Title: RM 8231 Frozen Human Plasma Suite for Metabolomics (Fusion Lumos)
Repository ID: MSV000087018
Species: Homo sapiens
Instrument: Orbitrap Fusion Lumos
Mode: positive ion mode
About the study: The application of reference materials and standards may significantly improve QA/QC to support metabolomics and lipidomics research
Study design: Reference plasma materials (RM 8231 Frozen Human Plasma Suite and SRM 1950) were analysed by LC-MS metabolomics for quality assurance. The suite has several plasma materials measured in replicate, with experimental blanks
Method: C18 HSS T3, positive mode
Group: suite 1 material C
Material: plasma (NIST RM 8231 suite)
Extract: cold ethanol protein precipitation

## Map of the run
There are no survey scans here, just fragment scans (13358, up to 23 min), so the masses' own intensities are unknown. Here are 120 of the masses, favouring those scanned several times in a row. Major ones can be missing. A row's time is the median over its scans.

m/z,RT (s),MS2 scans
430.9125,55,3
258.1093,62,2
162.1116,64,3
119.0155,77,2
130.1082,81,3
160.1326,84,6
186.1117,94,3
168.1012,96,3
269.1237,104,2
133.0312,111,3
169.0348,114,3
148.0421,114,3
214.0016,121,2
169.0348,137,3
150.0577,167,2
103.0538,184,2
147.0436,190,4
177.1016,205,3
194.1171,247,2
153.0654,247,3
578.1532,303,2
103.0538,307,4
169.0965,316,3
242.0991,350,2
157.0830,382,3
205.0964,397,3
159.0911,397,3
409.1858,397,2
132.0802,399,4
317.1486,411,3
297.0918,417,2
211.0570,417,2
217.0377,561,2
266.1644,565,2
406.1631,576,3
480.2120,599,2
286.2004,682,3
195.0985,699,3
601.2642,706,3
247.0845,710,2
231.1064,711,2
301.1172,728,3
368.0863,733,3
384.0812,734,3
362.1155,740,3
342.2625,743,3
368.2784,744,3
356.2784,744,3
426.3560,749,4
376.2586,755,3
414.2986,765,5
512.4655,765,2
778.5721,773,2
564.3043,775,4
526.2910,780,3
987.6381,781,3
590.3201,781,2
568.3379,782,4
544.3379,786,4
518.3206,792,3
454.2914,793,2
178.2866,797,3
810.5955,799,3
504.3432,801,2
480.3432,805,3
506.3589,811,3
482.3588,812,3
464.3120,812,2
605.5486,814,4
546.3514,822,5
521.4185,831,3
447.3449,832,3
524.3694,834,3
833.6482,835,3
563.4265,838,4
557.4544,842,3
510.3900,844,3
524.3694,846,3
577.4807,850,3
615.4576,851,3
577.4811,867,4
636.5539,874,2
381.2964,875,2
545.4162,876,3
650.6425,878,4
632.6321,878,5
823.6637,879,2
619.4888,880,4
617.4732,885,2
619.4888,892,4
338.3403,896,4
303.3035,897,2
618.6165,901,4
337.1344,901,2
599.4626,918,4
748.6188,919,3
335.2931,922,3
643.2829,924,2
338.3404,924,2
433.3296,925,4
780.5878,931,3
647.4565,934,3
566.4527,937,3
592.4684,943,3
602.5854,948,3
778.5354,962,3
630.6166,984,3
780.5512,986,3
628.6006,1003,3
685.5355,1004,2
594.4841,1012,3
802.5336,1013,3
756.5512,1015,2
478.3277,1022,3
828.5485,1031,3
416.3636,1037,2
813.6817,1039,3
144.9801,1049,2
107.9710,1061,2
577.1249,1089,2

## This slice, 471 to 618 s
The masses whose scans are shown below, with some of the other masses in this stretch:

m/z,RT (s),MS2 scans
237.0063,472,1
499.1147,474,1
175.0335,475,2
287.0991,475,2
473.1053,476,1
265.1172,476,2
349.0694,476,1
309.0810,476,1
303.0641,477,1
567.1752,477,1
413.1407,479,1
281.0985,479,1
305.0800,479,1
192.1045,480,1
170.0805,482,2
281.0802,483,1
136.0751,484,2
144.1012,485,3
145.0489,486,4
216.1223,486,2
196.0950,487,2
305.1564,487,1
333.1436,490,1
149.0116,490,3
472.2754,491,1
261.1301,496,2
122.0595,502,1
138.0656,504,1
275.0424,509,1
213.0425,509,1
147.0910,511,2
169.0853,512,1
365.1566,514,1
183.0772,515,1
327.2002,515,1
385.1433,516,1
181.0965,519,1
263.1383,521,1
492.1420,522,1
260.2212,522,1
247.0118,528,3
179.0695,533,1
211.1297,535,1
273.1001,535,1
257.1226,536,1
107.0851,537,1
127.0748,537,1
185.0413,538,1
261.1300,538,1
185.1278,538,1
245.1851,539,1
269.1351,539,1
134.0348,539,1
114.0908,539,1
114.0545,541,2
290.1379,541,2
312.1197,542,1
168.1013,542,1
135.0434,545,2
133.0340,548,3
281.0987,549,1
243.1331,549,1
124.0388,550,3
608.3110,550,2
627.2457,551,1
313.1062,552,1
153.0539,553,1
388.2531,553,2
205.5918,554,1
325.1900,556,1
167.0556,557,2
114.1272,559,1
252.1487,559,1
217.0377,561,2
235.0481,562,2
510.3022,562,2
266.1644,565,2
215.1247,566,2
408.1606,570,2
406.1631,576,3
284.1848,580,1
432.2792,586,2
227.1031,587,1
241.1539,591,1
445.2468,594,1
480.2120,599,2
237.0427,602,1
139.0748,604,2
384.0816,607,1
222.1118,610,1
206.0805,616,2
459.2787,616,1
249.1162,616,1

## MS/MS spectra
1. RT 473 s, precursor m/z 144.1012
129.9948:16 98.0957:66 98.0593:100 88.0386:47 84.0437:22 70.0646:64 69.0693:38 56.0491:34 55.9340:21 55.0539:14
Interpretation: Composition C7H14NO2+; not identified further. Estimated probability 0.99.
Annotated peaks: m/z 98.0957 C6H12N+ (loss of CH2O2); m/z 98.0593 C5H8NO+ (loss of C2H6O); m/z 88.0386 C3H6NO2+ (loss of C4H8); m/z 84.0437 C4H6NO+ (loss of C3H8O); m/z 70.0646 C4H8N+ (loss of C3H6O2); m/z 69.0693 C5H9+ (loss of C2H5NO2); m/z 56.0491 C3H6N+ (loss of C4H8O2); m/z 55.0539 C4H7+ (loss of C3H7NO2)

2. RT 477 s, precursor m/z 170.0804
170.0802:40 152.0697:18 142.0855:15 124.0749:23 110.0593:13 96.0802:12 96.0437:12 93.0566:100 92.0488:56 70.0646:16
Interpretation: Likely formula C8H11NO3 ([M+H]+, ion C8H12NO3+). Estimated probability 0.70.
Annotated peaks: m/z 170.0802 C8H12NO3+ precursor; m/z 152.0697 C8H10NO2+ (loss of H2O); m/z 142.0855 C7H12NO2+ (loss of CO); m/z 124.0749 C7H10NO+ (loss of CH2O2); m/z 110.0593 C6H8NO+ (loss of C2H4O2); m/z 96.0802 C6H10N+ (loss of C2H2O3); m/z 96.0437 C5H6NO+ (loss of C3H6O2); m/z 93.0566 C6H7N+•; m/z 92.0488 C6H6N+ (loss of C2H6O3); m/z 70.0646 C4H8N+
Possible structures for C8H11NO3 [M+H]+ (probability): pyridoxine, Cc1ncc(CO)c(CO)c1O, p=0.12; 2-hydroxy-1-[1-(2-hydroxyethyl)pyrrol-2-yl]ethanone, O=C(CO)c1cccn1CCO, p=0.06; 7-(hydroxymethyl)-2,3-dihydro-1H-pyrrolizine-1,2-diol, OCc1ccn2c1C(O)C(O)C2, p=0.04; something else, p=0.78

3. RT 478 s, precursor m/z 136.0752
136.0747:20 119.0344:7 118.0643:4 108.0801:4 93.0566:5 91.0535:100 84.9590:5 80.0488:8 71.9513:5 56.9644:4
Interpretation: Composition C8H10NO+; not identified further. Estimated probability 1.00. Likely class: Phenols.
Annotated peaks: m/z 136.0747 C8H10NO+ precursor; m/z 118.0643 C8H8N+ (loss of H2O); m/z 108.0801 C7H10N+ (loss of CO); m/z 91.0535 C7H7+ (loss of CH3NO); m/z 80.0488 C5H6N+ (loss of C3H4O)

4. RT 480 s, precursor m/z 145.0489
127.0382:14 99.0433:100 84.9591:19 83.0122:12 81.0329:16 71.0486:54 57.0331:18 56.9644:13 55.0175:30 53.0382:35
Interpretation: Composition C6H9O4+; not identified further. Estimated probability 1.00.
Annotated peaks: m/z 127.0382 C6H7O3+ (loss of H2O); m/z 99.0433 C5H7O2+ (loss of CH2O2); m/z 83.0122 C4H3O2+ (loss of C2H6O2); m/z 81.0329 C5H5O+ (loss of CH2O2 + H2O); m/z 71.0486 C4H7O+ (loss of C2H2O3); m/z 57.0331 C3H5O+ (loss of C3H4O3); m/z 55.0175 C3H3O+ (loss of C3H6O3); m/z 53.0382 C4H5+ (loss of C2H4O4)

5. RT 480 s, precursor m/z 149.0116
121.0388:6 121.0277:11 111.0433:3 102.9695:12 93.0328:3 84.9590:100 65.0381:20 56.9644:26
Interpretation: Probably not a sample metabolite as such: calcium adduct ion, CaC3H9O4+. This scan alone may not settle the call. Estimated probability 0.94.

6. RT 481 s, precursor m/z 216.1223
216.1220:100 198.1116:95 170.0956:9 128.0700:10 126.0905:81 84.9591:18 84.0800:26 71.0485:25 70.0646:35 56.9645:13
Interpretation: Likely formula C10H17NO4 ([M+H]+, ion C10H18NO4+). Estimated probability 0.74.
Annotated peaks: m/z 216.1220 C10H18NO4+ precursor; m/z 198.1116 C10H16NO3+ (loss of H2O); m/z 128.0700 C6H10NO2+ (loss of C4H8O2); m/z 126.0905 C7H12NO+ (loss of C3H6O3); m/z 84.0800 C5H10N+; m/z 71.0485 C4H7O+; m/z 70.0646 C4H8N+

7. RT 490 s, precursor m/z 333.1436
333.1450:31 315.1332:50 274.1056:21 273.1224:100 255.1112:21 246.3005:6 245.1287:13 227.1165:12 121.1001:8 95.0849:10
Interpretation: Composition C17H21N2O5+; not identified further. Estimated probability 0.99.
Annotated peaks: m/z 333.1450 C17H21N2O5+ precursor; m/z 274.1056 C15H16NO4+ (loss of C2H5NO); m/z 273.1224 C15H17N2O3+ (loss of C2H4O2); m/z 255.1112 C15H15N2O2+ (loss of C2H6O3); m/z 227.1165 C14H15N2O+; m/z 121.1001 C9H13+; m/z 95.0849 C7H11+
Possible structures for C17H20N2O5 [M+H]+ (probability): CC1=C(CCC(=O)O)C(=O)NC1=Cc1[nH]cc(CCC(=O)O)c1C (in silico), p=0.06; CCC1=C(C)C(=O)NC1=Cc1[nH]c(C(=O)O)c(CCC(=O)O)c1C, p=0.05; something else, p=0.89

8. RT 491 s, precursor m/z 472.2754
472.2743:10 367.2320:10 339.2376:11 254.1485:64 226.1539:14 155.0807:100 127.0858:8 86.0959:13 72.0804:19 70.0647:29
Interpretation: Likely formula C21H37N5O7 ([M+H]+, ion C21H38N5O7+). Estimated probability 0.99. Likely class: Polypeptides.
Annotated peaks: m/z 472.2743 C21H38N5O7+ precursor; m/z 367.2320 C18H31N4O4+; m/z 339.2376 C17H31N4O3+; m/z 254.1485 C12H20N3O3+; m/z 226.1539 C11H20N3O2+; m/z 155.0807 C7H11N2O2+; m/z 127.0858 C6H11N2O+; m/z 86.0959 C5H12N+; m/z 72.0804 C4H10N+; m/z 70.0647 C4H8N+
Possible structures for C21H37N5O7 [M+H]+ (probability): CCC(C)C(NC(=O)C(NC(=O)CNC(=O)C1CCCN1)C(C)C)C(=O)NC(CO)C(=O)O (in silico), p=0.10; CC(C)CC(NC(=O)C(NC(=O)CNC(=O)C1CCCN1)C(C)C)C(=O)NC(CO)C(=O)O (in silico), p=0.04; something else, p=0.86

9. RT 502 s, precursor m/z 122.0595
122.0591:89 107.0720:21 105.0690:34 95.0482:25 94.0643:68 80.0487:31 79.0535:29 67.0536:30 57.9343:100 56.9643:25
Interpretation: Composition C7H8NO+; not identified further. Estimated probability 0.97.
Annotated peaks: m/z 122.0591 C7H8NO+ precursor; m/z 95.0482 C6H7O+ (loss of HCN); m/z 94.0643 C6H8N+ (loss of CO); m/z 80.0487 C5H6N+ (loss of C2H2O); m/z 79.0535 C6H7+ (loss of HNCO); m/z 67.0536 C5H7+ (loss of C2HNO)

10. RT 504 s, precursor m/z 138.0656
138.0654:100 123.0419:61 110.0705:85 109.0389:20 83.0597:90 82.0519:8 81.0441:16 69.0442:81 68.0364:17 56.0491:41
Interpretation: Composition C6H8N3O+; not identified further. Estimated probability 1.00.
Annotated peaks: m/z 138.0654 C6H8N3O+ precursor; m/z 123.0419 C5H5N3O+•; m/z 110.0705 C5H8N3+ (loss of CO); m/z 109.0389 C5H5N2O+ (loss of CH3N); m/z 83.0597 C4H7N2+ (loss of C2HNO); m/z 81.0441 C4H5N2+ (loss of C2H3NO); m/z 69.0442 C3H5N2+ (loss of C3H3NO); m/z 56.0491 C3H6N+ (loss of C3H2N2O)

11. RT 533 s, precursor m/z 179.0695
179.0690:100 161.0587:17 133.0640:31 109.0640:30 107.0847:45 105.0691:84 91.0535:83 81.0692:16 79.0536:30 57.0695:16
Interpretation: Composition C10H11O3+; not identified further. Estimated probability 1.00.
Annotated peaks: m/z 179.0690 C10H11O3+ precursor; m/z 161.0587 C10H9O2+ (loss of H2O); m/z 133.0640 C9H9O+ (loss of CH2O2); m/z 109.0640 C7H9O+ (loss of C3H2O2); m/z 107.0847 C8H11+ (loss of C2O3); m/z 105.0691 C8H9+ (loss of C2H2O3); m/z 91.0535 C7H7+ (loss of C3H4O3); m/z 81.0692 C6H9+ (loss of C4H2O3); m/z 79.0536 C6H7+

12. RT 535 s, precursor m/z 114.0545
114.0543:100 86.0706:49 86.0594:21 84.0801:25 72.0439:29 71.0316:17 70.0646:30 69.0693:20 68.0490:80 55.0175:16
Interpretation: Likely formula C5H7NO2 ([M+H]+, ion C5H8NO2+). Estimated probability 0.87.
Annotated peaks: m/z 114.0543 C5H8NO2+ precursor; m/z 86.0594 C4H8NO+ (loss of CO); m/z 72.0439 C3H6NO+ (loss of C2H2O); m/z 70.0646 C4H8N+ (loss of CO2); m/z 68.0490 C4H6N+ (loss of CH2O2); m/z 55.0175 C3H3O+ (loss of C2H5NO)

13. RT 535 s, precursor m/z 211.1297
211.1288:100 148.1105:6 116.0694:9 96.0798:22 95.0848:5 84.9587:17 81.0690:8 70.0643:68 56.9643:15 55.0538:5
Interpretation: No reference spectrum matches. No formula scored well. Small ions: 148.1105 C10H14N+, 55.0538 C4H7+.

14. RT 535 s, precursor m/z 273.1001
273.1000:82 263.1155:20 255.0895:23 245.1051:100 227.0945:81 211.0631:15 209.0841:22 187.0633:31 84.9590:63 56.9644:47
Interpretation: Probably not a sample metabolite as such: calcium adduct ion, CaC11H21O5+. Estimated probability 0.84.

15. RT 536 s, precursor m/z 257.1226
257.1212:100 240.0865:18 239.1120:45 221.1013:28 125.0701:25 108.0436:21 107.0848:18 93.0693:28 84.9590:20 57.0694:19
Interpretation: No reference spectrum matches. No formula scored well. Losses from the precursor: H2O to 239.1120, 2 H2O to 221.1013. Small ions: 125.0701 C6H9N2O+, 108.0436 C6H6NO+, 57.0694 C4H9+.

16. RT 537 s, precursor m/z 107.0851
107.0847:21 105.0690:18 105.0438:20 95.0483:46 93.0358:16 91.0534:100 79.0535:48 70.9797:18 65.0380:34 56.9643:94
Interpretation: Composition C8H11+; not identified further. This scan alone may not settle the call.

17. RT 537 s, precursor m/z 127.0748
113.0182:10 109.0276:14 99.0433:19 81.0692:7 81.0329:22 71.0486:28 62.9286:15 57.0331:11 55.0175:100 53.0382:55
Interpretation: Likely formula C7H10O2 ([M+H]+, ion C7H11O2+). Estimated probability 0.74.
Annotated peaks: m/z 99.0433 C5H7O2+ (loss of C2H4); m/z 81.0692 C6H9+ (loss of CH2O2); m/z 81.0329 C5H5O+ (loss of C2H6O); m/z 71.0486 C4H7O+ (loss of C3H4O); m/z 57.0331 C3H5O+ (loss of C4H6O); m/z 55.0175 C3H3O+ (loss of C4H8O); m/z 53.0382 C4H5+ (loss of C3H6O2)

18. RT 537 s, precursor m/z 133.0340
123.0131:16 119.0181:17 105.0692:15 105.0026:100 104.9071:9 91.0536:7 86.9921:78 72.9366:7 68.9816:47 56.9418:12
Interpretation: Probably not a sample metabolite as such: magnesium adduct ion, MgC3H9O4+. Estimated probability 0.97.

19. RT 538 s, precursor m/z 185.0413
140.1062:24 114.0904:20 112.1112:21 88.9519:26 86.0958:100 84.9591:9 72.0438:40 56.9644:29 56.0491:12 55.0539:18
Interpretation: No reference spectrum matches. No formula scored well. Small ions: 55.0539 C4H7+.

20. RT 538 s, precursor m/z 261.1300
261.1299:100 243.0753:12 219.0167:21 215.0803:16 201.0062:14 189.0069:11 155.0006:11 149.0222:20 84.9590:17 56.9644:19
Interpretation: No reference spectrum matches. No formula scored well.

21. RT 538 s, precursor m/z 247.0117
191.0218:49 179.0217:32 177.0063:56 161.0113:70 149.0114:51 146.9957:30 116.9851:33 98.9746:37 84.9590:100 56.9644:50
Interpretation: Probably not a sample metabolite as such: calcium adduct ion, CaC7H11O7+. Estimated probability 0.64.

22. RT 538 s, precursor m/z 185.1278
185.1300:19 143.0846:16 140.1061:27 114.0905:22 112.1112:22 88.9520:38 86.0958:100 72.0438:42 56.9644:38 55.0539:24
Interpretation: Composition C9H17N2O2+; not identified further. Estimated probability 0.98. Likely class: Carboxylic acids and derivatives.
Annotated peaks: m/z 140.1061 C8H14NO+ (loss of CH3NO); m/z 114.0905 C6H12NO+ (loss of C3H5NO); m/z 112.1112 C7H14N+ (loss of C2H3NO2); m/z 86.0958 C5H12N+ (loss of C4H5NO2); m/z 72.0438 C3H6NO+; m/z 55.0539 C4H7+
Possible structures for C9H16N2O2 [M+H]+ (probability): 3-methyl-6-(2-methylpropyl)piperazine-2,5-dione, CC(C)CC1NC(=O)C(C)NC1=O, p=0.11; 3-[(2S)-Butan-2-yl]-6-methylpiperazine-2,5-dione, CCC(C)C1NC(=O)C(C)NC1=O, p=0.04; something else, p=0.85

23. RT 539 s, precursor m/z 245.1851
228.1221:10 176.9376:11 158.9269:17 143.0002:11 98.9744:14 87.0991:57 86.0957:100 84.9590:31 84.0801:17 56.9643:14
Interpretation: Tentatively Leucylleucine, CC(C)CC(N)C(=O)NC(CC(C)C)C(=O)O or a related isomer (C12H24N2O3, [M+H]+). Some main peaks are unassigned, so the spectrum may be mixed.

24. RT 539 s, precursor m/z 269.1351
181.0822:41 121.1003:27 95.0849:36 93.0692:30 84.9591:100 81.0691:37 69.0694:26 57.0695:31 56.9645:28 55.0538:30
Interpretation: Likely formula C12H22O5 ([M+Na]+, ion C12H22NaO5+). Estimated probability 0.74.
Annotated peaks: m/z 181.0822 C8H14NaO3+ (loss of C4H8O2); m/z 121.1003 C9H13+; m/z 95.0849 C7H11+; m/z 93.0692 C7H9+; m/z 81.0691 C6H9+; m/z 69.0694 C5H9+; m/z 57.0695 C4H9+; m/z 55.0538 C4H7+

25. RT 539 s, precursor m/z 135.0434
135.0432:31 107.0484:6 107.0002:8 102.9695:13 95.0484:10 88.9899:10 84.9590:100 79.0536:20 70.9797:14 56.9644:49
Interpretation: Probably not a sample metabolite as such: calcium adduct ion, CaC2H11N2O2+. Estimated probability 0.84.

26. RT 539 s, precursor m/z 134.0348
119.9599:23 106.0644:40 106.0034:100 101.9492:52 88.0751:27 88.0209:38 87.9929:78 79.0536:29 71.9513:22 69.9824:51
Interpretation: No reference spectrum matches. No formula scored well. Losses from the precursor: C2H4 to 106.0034, C2H6O to 87.9929. Small ions: 79.0536 C6H7+.

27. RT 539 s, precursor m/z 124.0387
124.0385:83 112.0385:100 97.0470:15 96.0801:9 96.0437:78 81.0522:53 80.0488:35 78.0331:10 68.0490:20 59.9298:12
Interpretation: Likely formula C6H5NO2 ([M+H]+, ion C6H6NO2+). Estimated probability 0.81.
Annotated peaks: m/z 124.0385 C6H6NO2+ precursor; m/z 96.0437 C5H6NO+ (loss of CO); m/z 80.0488 C5H6N+ (loss of CO2); m/z 78.0331 C5H4N+ (loss of CH2O2); m/z 68.0490 C4H6N+ (loss of C2O2)

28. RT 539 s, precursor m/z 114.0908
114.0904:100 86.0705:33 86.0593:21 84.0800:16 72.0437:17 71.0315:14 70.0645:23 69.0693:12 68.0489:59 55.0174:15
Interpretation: Likely formula C6H11NO ([M+H]+, ion C6H12NO+). Estimated probability 0.72.
Annotated peaks: m/z 114.0904 C6H12NO+ precursor; m/z 86.0593 C4H8NO+ (loss of C2H4); m/z 84.0800 C5H10N+ (loss of CH2O); m/z 72.0437 C3H6NO+ (loss of C3H6); m/z 70.0645 C4H8N+ (loss of C2H4O); m/z 69.0693 C5H9+ (loss of CH3NO); m/z 68.0489 C4H6N+ (loss of C2H6O); m/z 55.0174 C3H3O+ (loss of C3H9N)
Possible structures for C6H11NO [M+H]+ (probability): Caprolactam, OC1=NCCCCC1, p=0.17; 2-imino-4-methylpentanal, CC(C)CC(=N)C=O, p=0.05; 2-iminohexanal, CCCCC(=N)C=O, p=0.05; something else, p=0.73

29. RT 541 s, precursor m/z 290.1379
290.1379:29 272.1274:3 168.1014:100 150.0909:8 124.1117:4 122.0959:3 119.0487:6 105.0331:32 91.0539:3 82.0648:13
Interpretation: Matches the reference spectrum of Benzoylecgonine. Formula C16H19NO4, ion [M+H]+, structure c1cccc(C(=O)OC2CC3CCC(C2C(=O)O)N3C)c1. Stereochemistry is not determined. Compound class: Benzene and substituted derivatives.
Annotated peaks: m/z 290.1379 C16H20NO4+ precursor; m/z 168.1014 C9H14NO2+ from *C1CC2CCC(C1C(=O)O)N2C; m/z 150.0909 C9H12NO+; m/z 124.1117 C8H14N+; m/z 122.0959 C8H12N+; m/z 119.0487 C8H7O+; m/z 105.0331 C7H5O+ benzoyl; m/z 91.0539 C7H7+; m/z 82.0648 C5H8N+

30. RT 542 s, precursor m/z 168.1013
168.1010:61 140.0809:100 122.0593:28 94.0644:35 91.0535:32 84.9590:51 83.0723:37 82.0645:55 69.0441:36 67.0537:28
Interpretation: Composition C9H14NO2+; not identified further. Possibly formed in the source. Estimated probability 0.99.
Annotated peaks: m/z 168.1010 C9H14NO2+ precursor; m/z 122.0593 C7H8NO+ (loss of C2H6O); m/z 94.0644 C6H8N+ (loss of C3H6O2); m/z 91.0535 C7H7+ (loss of C2H7NO2); m/z 82.0645 C5H8N+ (loss of C4H6O2); m/z 67.0537 C5H7+

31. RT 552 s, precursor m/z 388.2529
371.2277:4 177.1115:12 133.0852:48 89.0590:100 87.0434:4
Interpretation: [M+NH4]+ of C16H34O9: Octaethylene glycol, OCCOCCOCCOCCOCCOCCOCCOCCO. Estimated probability 0.91. Likely class: Organooxygen compounds.
Annotated peaks: m/z 177.1115 C8H17O4+ from *CCOCCOCCOCCO; m/z 133.0852 C6H13O3+ from *CCOCCOCCO; m/z 89.0590 C4H9O2+ from *CCOCCO
Possible structures for C16H34O9 [M+NH4]+ (probability): Octaethylene glycol, OCCOCCOCCOCCOCCOCCOCCOCCO, p=0.91; something else, p=0.09

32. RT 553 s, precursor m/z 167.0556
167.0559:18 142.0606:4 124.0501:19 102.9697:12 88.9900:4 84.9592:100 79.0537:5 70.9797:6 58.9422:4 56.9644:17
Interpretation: Ion formula probably C6H7N4O2+. This spectrum alone may not be enough to confirm it. Some main peaks are unassigned, so the spectrum may be mixed.

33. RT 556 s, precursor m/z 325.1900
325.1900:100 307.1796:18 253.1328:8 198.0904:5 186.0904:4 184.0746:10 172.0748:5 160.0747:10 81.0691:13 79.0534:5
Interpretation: Quinidine, C20H24N2O2, [M+H]+, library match (level 2). SMILES C=CC1CN2CCC1CC2C(O)c1ccnc2ccc(OC)cc12. Compound class: Alkaloids and derivatives / Cinchona alkaloids.
Annotated peaks: m/z 325.1900 C20H25N2O2+ precursor; m/z 253.1328 C16H17N2O+ (loss of C4H8O); m/z 198.0904 C13H12NO+; m/z 186.0904 C12H12NO+; m/z 184.0746 C12H10NO+; m/z 172.0748 C11H10NO+; m/z 160.0747 C10H10NO+; m/z 81.0691 C6H9+; m/z 79.0534 C6H7+

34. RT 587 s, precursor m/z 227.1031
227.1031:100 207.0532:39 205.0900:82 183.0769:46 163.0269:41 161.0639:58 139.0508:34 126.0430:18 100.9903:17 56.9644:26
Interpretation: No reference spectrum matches. No formula scored well.

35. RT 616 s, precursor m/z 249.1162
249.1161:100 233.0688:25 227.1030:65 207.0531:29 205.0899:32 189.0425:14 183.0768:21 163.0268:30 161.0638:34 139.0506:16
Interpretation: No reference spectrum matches. No formula scored well.

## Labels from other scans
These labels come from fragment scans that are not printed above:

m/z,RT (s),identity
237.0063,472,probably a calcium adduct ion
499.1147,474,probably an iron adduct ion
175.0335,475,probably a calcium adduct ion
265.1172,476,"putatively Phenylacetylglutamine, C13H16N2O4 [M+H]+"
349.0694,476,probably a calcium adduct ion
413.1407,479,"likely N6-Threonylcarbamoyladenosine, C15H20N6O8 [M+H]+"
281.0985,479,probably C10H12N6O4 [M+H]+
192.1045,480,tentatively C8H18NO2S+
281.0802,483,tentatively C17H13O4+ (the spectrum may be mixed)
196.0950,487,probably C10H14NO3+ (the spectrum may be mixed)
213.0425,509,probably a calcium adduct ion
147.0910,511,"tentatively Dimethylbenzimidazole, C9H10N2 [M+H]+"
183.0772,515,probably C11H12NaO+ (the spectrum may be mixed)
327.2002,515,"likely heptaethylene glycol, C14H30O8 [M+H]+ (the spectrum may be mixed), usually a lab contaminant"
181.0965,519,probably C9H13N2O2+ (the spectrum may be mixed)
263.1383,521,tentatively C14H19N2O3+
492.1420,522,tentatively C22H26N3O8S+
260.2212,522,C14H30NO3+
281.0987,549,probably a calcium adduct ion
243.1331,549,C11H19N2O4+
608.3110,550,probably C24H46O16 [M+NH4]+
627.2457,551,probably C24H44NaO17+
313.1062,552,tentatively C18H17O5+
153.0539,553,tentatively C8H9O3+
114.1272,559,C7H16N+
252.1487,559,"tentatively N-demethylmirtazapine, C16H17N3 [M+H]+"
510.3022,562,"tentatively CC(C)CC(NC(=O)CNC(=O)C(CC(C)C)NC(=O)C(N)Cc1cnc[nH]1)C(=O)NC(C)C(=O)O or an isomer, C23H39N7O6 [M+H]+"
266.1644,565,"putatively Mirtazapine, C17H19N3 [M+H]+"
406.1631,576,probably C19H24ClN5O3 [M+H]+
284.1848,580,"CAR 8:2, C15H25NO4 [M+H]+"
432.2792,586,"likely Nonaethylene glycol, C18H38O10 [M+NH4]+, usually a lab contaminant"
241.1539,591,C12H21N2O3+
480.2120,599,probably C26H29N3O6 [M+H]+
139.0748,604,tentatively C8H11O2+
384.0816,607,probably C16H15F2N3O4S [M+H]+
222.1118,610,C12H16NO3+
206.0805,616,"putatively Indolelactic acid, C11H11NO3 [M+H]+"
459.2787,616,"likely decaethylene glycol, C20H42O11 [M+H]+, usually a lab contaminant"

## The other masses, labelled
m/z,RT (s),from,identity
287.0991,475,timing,probably [M+Na]+ of the molecule that gives 265.1172 (putatively Phenylacetylglutamine)
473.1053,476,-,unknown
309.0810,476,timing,probably [M+2Na-H]+ of the molecule that gives 265.1172 (putatively Phenylacetylglutamine)
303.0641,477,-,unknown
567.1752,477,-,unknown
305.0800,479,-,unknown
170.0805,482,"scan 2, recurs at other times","probably C8H11NO3 [M+H]+ (perhaps background, or a peak's tail)"
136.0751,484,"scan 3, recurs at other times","C8H10NO+ (perhaps background, or a peak's tail)"
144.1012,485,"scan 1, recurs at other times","C7H14NO2+ (perhaps background, or a peak's tail)"
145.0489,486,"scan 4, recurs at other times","C6H9O4+ (perhaps background, or a peak's tail)"
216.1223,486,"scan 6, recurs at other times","probably C10H17NO4 [M+H]+ (perhaps background, or a peak's tail)"
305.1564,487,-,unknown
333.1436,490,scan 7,C17H21N2O5+
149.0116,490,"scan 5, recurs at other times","probably a calcium adduct ion (perhaps background, or a peak's tail)"
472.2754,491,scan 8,probably C21H37N5O7 [M+H]+
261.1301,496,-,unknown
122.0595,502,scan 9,C7H8NO+
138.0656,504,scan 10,C6H8N3O+
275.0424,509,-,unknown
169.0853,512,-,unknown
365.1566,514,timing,"probably [M+K]+ of the molecule that gives 327.2002 (likely heptaethylene glycol), usually a lab contaminant"
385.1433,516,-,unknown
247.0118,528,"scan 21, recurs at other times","probably a calcium adduct ion (perhaps background, or a peak's tail)"
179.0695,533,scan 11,C10H11O3+
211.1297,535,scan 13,unknown
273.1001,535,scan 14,probably a calcium adduct ion
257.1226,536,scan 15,unknown
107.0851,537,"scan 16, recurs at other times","probably C8H11+ (perhaps background, or a peak's tail)"
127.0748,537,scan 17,probably C7H10O2 [M+H]+
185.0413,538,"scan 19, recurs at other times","unknown (perhaps background, or a peak's tail)"
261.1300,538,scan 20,unknown
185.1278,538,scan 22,C9H17N2O2+
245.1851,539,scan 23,"tentatively Leucylleucine or an isomer, C12H24N2O3 [M+H]+ (the spectrum may be mixed)"
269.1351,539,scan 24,probably C12H22O5 [M+Na]+
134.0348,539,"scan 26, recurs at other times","unknown (perhaps background, or a peak's tail)"
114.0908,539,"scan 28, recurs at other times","probably C6H11NO [M+H]+ (perhaps background, or a peak's tail)"
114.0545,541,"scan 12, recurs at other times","probably C5H7NO2 [M+H]+ (perhaps background, or a peak's tail)"
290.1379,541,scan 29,"putatively Benzoylecgonine, C16H19NO4 [M+H]+"
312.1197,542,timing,probably [M+Na]+ of the molecule that gives 290.1379 (putatively Benzoylecgonine)
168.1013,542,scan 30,C9H14NO2+
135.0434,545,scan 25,probably a calcium adduct ion
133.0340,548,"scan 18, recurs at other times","probably a magnesium adduct ion (perhaps background, or a peak's tail)"
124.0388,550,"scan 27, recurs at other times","probably C6H5NO2 [M+H]+ (perhaps background, or a peak's tail)"
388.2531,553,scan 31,"Octaethylene glycol, C16H34O9 [M+NH4]+, usually a lab contaminant"
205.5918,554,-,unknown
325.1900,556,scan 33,"putatively Quinidine, C20H24N2O2 [M+H]+"
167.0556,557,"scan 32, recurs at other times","tentatively C6H7N4O2+ (the spectrum may be mixed) (perhaps background, or a peak's tail)"
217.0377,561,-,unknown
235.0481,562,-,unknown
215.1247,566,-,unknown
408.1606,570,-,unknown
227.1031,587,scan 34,unknown
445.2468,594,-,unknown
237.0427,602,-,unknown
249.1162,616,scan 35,unknown

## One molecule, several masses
- At 476 s, 3 masses probably come from one molecule, putatively Phenylacetylglutamine (C13H16N2O4): 265.1172 [M+H]+, 287.0991 [M+Na]+ and 309.0810 [M+2Na-H]+.
- At 515 s, 2 masses probably come from one molecule, likely heptaethylene glycol (C14H30O8), usually a lab contaminant: 327.2002 [M+H]+ and 365.1566 [M+K]+.
- At 541 s, 2 masses probably come from one molecule, putatively Benzoylecgonine (C16H19NO4): 290.1379 [M+H]+ and 312.1197 [M+Na]+.